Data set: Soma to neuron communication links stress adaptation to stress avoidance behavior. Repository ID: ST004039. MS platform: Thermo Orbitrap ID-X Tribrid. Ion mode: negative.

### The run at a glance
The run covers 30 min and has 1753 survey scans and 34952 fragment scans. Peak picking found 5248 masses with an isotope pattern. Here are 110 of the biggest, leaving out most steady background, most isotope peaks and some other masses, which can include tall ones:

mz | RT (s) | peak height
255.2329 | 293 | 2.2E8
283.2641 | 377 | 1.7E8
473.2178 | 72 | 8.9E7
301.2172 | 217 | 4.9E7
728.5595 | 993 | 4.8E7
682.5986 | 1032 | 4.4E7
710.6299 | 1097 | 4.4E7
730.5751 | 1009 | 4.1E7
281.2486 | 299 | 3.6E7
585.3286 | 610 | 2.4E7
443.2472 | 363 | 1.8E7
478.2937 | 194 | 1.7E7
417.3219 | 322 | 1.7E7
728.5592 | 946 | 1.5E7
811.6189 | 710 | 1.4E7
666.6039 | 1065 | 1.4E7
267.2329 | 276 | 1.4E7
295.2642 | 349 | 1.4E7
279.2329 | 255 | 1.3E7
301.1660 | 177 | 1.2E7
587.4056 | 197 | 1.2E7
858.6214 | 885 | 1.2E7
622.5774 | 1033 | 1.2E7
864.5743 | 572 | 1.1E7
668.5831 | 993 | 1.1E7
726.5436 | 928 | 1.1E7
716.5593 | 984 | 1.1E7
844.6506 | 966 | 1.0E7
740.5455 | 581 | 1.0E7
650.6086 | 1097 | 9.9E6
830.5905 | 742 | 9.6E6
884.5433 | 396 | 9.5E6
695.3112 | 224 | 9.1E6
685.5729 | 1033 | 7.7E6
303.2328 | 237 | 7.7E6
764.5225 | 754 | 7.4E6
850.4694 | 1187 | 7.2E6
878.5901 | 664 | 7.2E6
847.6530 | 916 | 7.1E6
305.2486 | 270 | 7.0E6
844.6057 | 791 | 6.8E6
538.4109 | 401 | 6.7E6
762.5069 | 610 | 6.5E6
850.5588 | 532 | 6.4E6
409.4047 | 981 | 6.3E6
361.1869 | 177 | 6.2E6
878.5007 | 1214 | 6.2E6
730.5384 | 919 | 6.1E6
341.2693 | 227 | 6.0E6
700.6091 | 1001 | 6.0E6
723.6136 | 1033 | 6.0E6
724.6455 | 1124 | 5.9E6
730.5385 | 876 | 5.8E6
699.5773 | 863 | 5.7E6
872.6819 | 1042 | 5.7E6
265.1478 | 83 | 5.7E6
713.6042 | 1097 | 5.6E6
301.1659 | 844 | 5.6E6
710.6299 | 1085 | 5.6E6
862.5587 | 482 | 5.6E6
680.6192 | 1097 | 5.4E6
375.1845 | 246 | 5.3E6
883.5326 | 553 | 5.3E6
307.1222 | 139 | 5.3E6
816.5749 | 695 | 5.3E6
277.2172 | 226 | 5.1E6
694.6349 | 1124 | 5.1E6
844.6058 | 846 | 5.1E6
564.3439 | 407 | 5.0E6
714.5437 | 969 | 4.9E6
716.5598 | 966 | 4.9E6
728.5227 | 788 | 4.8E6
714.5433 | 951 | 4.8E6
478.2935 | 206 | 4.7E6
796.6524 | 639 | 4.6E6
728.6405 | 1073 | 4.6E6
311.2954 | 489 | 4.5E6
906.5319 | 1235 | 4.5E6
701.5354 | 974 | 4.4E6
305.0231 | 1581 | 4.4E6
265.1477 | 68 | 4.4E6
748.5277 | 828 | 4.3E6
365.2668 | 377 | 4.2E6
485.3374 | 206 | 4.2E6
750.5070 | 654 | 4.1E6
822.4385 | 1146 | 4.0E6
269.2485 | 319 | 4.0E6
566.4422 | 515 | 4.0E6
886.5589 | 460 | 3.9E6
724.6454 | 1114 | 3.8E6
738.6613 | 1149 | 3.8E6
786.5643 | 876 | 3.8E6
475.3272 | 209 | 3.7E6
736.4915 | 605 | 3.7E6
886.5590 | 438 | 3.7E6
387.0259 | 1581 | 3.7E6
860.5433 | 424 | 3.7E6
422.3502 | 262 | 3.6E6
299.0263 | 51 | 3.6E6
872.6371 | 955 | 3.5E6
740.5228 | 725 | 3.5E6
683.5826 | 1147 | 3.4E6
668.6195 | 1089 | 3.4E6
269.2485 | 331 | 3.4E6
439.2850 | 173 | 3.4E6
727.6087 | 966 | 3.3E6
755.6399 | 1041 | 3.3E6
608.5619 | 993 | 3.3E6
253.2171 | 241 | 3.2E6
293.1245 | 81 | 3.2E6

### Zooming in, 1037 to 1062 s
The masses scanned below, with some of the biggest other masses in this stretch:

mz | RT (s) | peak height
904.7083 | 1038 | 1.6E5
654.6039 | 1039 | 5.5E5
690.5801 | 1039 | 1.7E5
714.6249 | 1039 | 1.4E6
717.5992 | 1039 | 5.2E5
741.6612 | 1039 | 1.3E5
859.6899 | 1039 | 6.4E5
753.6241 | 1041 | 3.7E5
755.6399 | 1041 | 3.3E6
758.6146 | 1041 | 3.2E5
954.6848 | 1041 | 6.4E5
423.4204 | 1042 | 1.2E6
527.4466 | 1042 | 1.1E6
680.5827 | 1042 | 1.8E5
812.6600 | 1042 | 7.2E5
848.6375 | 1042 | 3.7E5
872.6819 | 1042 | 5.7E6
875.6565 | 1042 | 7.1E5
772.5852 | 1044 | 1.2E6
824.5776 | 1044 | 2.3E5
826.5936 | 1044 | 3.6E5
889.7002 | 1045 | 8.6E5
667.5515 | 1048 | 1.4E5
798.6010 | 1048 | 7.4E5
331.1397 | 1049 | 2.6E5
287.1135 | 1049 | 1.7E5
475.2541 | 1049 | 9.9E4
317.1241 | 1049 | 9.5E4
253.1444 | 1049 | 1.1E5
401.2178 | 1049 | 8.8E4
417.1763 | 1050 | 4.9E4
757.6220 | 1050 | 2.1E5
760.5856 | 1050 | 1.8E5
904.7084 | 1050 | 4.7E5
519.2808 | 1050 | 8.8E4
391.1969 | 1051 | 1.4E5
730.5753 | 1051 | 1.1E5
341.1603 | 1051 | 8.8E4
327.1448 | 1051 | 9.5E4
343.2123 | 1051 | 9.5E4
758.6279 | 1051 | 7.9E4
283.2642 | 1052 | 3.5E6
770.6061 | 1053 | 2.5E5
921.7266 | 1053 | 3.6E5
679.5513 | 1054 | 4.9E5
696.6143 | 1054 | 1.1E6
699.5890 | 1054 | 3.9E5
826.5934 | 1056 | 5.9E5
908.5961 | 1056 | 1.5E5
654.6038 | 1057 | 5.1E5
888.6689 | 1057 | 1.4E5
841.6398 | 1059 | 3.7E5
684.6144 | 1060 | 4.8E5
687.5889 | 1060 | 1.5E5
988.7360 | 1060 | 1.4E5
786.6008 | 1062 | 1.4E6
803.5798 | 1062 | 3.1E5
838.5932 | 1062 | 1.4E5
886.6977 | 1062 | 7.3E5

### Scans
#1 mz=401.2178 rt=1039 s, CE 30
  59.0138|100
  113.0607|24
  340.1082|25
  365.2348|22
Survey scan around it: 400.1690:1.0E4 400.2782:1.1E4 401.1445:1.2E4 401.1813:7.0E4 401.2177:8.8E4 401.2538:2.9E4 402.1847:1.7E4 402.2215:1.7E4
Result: Ion formula C20H33O8-; adduct and structure open.
Peak formulas, by exact mass: m/z 59.0138 C2H3O2- | m/z 113.0607 C6H9O2-

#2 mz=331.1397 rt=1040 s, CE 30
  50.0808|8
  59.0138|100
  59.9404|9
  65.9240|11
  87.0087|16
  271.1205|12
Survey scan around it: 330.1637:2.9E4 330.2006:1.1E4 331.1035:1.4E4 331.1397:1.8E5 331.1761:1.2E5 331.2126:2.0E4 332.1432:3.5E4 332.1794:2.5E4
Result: Ion formula C15H23O8-; adduct and structure open.
Peak formulas, by exact mass: m/z 59.0138 C2H3O2- | m/z 87.0087 C3H3O3-

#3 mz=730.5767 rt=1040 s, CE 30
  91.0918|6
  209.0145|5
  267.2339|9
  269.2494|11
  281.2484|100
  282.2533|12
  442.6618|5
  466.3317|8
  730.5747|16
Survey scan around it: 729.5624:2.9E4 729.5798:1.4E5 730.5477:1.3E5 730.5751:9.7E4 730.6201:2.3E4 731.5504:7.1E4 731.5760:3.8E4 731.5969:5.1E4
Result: Likely formula C41H82NO7P ([M-H]-, ion C41H81NO7P-). Class: Glycerophospholipids.
Peak formulas, by exact mass: m/z 269.2494 C17H33O2- | m/z 281.2484 C18H33O2- | m/z 730.5747 C41H81NO7P- precursor

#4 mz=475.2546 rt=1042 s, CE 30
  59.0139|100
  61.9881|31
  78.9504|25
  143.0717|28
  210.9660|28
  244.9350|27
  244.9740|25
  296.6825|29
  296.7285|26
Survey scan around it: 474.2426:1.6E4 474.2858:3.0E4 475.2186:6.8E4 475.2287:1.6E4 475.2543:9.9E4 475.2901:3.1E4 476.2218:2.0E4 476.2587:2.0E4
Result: Ion formula probably C23H39O10-. This scan alone may not settle the call. Some main peaks are unassigned, so the spectrum may be mixed. The spectrum may be mixed.

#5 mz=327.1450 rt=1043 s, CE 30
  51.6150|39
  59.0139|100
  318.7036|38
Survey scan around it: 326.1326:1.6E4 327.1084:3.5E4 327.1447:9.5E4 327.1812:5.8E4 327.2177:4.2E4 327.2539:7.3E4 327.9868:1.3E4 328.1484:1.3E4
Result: Ion formula probably C16H23O7-. This scan alone may not settle the call. The spectrum may be mixed.
Peak formulas, by exact mass: m/z 59.0139 C2H3O2-

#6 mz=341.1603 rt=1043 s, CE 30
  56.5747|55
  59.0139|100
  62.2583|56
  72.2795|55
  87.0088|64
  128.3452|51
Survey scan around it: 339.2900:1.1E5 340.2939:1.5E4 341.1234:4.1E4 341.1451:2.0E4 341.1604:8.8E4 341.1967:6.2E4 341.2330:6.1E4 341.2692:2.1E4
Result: Ion formula C17H25O7-; adduct and structure open. The spectrum may be mixed.

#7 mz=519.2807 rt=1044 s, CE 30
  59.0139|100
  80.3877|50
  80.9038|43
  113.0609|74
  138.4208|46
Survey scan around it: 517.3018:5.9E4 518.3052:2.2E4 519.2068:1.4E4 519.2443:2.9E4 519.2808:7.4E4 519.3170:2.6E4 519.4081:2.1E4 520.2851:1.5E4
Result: Ion formula probably C25H43O11-. This scan alone may not settle the call. The spectrum may be mixed.
Peak formulas, by exact mass: m/z 59.0139 C2H3O2- | m/z 113.0609 C6H9O2-

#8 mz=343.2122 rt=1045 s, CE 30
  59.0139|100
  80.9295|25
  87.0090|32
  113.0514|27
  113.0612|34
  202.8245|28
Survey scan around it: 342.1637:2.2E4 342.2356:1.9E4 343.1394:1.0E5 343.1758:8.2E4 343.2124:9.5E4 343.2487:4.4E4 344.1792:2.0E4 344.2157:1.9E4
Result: Ion formula C18H31O6-; adduct and structure open.
Peak formulas, by exact mass: m/z 59.0139 C2H3O2- | m/z 87.0090 C3H3O3- | m/z 113.0612 C6H9O2-

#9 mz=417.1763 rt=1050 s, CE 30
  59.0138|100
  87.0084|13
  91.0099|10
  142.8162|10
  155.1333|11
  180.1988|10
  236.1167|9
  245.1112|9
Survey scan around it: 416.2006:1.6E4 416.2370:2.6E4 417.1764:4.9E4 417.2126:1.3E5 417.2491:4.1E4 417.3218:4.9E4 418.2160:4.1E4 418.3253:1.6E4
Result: Ion formula C19H29O10-; adduct and structure open. This scan alone may not settle the call. The spectrum may be mixed.
Peak formulas, by exact mass: m/z 59.0138 C2H3O2- | m/z 87.0084 C3H3O3-

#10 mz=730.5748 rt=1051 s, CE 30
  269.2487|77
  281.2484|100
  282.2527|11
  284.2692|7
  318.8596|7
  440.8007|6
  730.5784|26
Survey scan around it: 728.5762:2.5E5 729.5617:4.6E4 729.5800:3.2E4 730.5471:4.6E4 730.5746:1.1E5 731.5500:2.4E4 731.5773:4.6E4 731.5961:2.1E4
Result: Likely formula C41H82NO7P ([M-H]-, ion C41H81NO7P-). Class: Glycerophospholipids.
Peak formulas, by exact mass: m/z 269.2487 C17H33O2- | m/z 281.2484 C18H33O2- | m/z 730.5784 C41H81NO7P- precursor

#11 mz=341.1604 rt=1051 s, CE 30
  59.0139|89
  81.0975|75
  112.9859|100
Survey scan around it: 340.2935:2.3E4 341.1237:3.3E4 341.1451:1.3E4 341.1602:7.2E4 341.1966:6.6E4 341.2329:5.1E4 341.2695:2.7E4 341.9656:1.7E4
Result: Ion formula probably C17H25O7-. This scan alone may not settle the call. The spectrum may be mixed.

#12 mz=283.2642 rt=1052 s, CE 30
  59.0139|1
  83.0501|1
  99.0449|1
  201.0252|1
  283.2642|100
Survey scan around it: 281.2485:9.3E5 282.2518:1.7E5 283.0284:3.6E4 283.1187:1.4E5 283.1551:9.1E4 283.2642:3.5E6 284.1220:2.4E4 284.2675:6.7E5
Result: Ion formula probably C18H35O2-. This scan alone may not settle the call.
Peak formulas, by exact mass: m/z 59.0139 C2H3O2- | m/z 83.0501 C5H7O- | m/z 99.0449 C5H7O2- | m/z 283.2642 C18H35O2- precursor

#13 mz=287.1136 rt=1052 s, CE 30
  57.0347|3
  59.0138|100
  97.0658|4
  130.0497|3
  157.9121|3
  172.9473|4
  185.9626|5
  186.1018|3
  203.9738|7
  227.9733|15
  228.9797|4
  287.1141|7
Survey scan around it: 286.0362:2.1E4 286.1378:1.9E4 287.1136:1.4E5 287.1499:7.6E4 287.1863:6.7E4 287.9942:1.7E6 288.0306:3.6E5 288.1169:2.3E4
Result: Ion formula probably C13H19O7-. The spectrum may be mixed.
Peak formulas, by exact mass: m/z 59.0138 C2H3O2- | m/z 287.1141 C13H19O7- precursor

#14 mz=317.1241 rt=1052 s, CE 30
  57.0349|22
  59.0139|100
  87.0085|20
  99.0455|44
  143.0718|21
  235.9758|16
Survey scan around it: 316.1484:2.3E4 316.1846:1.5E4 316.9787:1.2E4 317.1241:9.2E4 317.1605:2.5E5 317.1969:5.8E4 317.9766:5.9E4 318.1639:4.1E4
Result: Ion formula C14H21O8-; adduct and structure open. This scan alone may not settle the call. The spectrum may be mixed.
Peak formulas, by exact mass: m/z 57.0349 C3H5O- | m/z 59.0139 C2H3O2- | m/z 87.0085 C3H3O3- | m/z 99.0455 C5H7O2- | m/z 143.0718 C7H11O3-

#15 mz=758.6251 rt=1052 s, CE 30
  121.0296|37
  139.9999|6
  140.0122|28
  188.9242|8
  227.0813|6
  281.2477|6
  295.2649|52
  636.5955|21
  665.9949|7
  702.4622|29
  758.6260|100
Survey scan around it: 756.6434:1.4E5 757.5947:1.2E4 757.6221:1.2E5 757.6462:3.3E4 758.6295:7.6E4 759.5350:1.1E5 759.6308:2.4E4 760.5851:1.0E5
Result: Tentatively the lipid PE-Cer 41:1;O2 (C43H87N2O6P, [M-H]-). What was isolated is the M+1 isotope of that ion.

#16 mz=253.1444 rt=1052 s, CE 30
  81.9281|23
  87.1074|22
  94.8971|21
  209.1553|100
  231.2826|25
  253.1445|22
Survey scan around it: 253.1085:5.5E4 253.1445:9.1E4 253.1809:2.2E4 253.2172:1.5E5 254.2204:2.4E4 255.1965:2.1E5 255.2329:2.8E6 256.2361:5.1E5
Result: Likely formula C14H22O4 ([M-H]-, ion C14H21O4-). The spectrum may be mixed.
Peak formulas, by exact mass: m/z 209.1553 C13H21O2- loss of CO2 | m/z 253.1445 C14H21O4- precursor
Candidates for C14H22O4 [M-H]-, with the chance of each: 0.26 C=C1C(=O)OC(CCCCCCCC)C1C(=O)O | 0.04 4-methyl-2-octyl-5-oxo-2H-furan-3-carboxylic acid, CCCCCCCCC1OC(=O)C(C)=C1C(=O)O | 0.70 none of these

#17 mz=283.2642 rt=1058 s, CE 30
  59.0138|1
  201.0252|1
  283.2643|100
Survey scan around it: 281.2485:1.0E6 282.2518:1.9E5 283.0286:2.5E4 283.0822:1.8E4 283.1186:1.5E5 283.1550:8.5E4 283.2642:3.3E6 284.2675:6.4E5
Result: Ion formula C18H35O2-; adduct and structure open.

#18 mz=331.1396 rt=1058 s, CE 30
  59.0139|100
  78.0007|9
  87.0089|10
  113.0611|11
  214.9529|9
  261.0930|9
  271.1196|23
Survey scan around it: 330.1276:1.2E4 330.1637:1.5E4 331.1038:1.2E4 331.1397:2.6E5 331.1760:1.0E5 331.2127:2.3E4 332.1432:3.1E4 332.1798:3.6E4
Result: Ion formula C15H23O8-; adduct and structure open.
Peak formulas, by exact mass: m/z 59.0139 C2H3O2- | m/z 87.0089 C3H3O3- | m/z 113.0611 C6H9O2- | m/z 271.1196 C13H19O6- loss of C2H4O2

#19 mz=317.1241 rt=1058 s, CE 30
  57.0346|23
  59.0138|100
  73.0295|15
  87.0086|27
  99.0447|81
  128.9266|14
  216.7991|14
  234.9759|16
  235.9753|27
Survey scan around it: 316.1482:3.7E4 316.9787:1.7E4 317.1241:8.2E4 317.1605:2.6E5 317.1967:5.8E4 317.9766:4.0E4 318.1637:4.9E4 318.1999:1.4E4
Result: Ion formula C14H21O8-; adduct and structure open. This scan alone may not settle the call. The spectrum may be mixed.
Peak formulas, by exact mass: m/z 57.0346 C3H5O- | m/z 59.0138 C2H3O2- | m/z 73.0295 C3H5O2- | m/z 87.0086 C3H3O3- | m/z 99.0447 C5H7O2-

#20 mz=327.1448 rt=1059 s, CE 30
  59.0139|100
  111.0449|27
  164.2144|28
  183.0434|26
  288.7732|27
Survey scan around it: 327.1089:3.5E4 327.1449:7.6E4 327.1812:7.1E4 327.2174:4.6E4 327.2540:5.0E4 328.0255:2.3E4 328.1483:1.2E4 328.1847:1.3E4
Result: Ion formula probably C16H23O7-. The spectrum may be mixed.
Peak formulas, by exact mass: m/z 59.0139 C2H3O2- | m/z 111.0449 C6H7O2-

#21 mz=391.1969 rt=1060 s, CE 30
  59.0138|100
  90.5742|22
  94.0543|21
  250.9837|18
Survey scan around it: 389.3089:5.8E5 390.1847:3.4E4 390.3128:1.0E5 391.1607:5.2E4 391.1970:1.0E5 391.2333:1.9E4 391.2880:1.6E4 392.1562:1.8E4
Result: Ion formula probably C18H31O9-. The spectrum may be mixed.
Peak formulas, by exact mass: m/z 59.0138 C2H3O2-

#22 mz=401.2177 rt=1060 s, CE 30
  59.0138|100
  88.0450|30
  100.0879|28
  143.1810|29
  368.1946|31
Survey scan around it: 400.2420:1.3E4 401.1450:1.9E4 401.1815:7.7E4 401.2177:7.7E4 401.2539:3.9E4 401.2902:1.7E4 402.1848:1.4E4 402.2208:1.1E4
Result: Ion formula probably C20H33O8-. The spectrum may be mixed.
Peak formulas, by exact mass: m/z 59.0138 C2H3O2- | m/z 143.1810 C10H23-

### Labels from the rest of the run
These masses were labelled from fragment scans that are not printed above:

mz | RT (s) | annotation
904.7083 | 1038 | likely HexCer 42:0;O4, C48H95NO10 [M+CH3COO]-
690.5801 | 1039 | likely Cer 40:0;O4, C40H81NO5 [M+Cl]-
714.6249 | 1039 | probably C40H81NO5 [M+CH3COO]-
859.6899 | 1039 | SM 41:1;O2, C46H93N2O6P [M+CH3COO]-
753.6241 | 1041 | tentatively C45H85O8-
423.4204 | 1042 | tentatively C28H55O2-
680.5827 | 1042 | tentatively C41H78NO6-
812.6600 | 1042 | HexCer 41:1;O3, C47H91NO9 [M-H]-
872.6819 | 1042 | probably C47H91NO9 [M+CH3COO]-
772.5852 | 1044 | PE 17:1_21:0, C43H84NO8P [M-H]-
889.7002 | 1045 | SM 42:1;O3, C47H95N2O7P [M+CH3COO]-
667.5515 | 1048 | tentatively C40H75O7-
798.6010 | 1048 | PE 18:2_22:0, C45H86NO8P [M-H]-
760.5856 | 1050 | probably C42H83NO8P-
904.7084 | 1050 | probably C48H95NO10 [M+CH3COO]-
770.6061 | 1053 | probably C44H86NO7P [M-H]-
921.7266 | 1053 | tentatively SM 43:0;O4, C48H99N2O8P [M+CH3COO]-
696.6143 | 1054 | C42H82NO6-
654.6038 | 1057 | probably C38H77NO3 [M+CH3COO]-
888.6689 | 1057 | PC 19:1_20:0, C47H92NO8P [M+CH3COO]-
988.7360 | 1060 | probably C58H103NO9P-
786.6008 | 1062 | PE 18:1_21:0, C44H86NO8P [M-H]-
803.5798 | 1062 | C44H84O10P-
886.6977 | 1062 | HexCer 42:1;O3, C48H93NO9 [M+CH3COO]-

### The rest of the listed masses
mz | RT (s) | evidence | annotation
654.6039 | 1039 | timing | probably [M-H]- of the molecule that gives 690.5801 (likely Cer 40:0;O4)
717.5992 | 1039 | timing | probably [M+NO3]- of the molecule that gives 690.5801 (likely Cer 40:0;O4)
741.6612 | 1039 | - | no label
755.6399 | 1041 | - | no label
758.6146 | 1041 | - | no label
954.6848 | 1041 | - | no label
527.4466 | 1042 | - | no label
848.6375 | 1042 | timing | probably [M+Cl]- of the molecule that gives 812.6600 (HexCer 41:1;O3)
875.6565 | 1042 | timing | probably [M+NO3]- of the molecule that gives 812.6600 (HexCer 41:1;O3)
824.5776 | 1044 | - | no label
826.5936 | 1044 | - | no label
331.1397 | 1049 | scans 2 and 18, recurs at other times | C15H23O8- (perhaps background, or a peak's tail)
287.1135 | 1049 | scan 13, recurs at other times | tentatively C13H19O7- (the spectrum may be mixed) (perhaps background, or a peak's tail)
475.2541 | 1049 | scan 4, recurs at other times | tentatively C23H39O10- (the spectrum may be mixed) (perhaps background, or a peak's tail)
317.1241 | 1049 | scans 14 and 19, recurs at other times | probably C14H21O8- (the spectrum may be mixed) (perhaps background, or a peak's tail)
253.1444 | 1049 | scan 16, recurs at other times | probably C14H22O4 [M-H]- (the spectrum may be mixed) (perhaps background, or a peak's tail)
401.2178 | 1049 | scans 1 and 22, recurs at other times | C20H33O8- (perhaps background, or a peak's tail)
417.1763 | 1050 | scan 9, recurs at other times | probably C19H29O10- (the spectrum may be mixed) (perhaps background, or a peak's tail)
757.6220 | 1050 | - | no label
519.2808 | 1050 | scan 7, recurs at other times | tentatively C25H43O11- (the spectrum may be mixed) (perhaps background, or a peak's tail)
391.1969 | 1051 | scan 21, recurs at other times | tentatively C18H31O9- (the spectrum may be mixed) (perhaps background, or a peak's tail)
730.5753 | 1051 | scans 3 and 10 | probably C41H82NO7P [M-H]-
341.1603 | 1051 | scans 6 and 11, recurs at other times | probably C17H25O7- (the spectrum may be mixed) (perhaps background, or a peak's tail)
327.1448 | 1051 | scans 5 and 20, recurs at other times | tentatively C16H23O7- (the spectrum may be mixed) (perhaps background, or a peak's tail)
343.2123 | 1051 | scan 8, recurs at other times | C18H31O6- (perhaps background, or a peak's tail)
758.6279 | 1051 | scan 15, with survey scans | probably an isotope peak of 757.6220
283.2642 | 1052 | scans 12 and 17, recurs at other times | tentatively C18H35O2- (perhaps background, or a peak's tail)
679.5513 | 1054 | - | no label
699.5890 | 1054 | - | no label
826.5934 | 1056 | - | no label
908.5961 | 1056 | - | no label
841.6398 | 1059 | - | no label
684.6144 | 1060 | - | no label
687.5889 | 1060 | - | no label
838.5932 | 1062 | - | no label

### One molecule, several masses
- At 1039 s, 3 masses probably come from one molecule, likely Cer 40:0;O4 (C40H81NO5): 690.5801 [M+Cl]-, 654.6039 [M-H]- and 717.5992 [M+NO3]-.
- At 1042 s, 3 masses probably come from one molecule, HexCer 41:1;O3 (C47H91NO9): 812.6600 [M-H]-, 848.6375 [M+Cl]- and 875.6565 [M+NO3]-.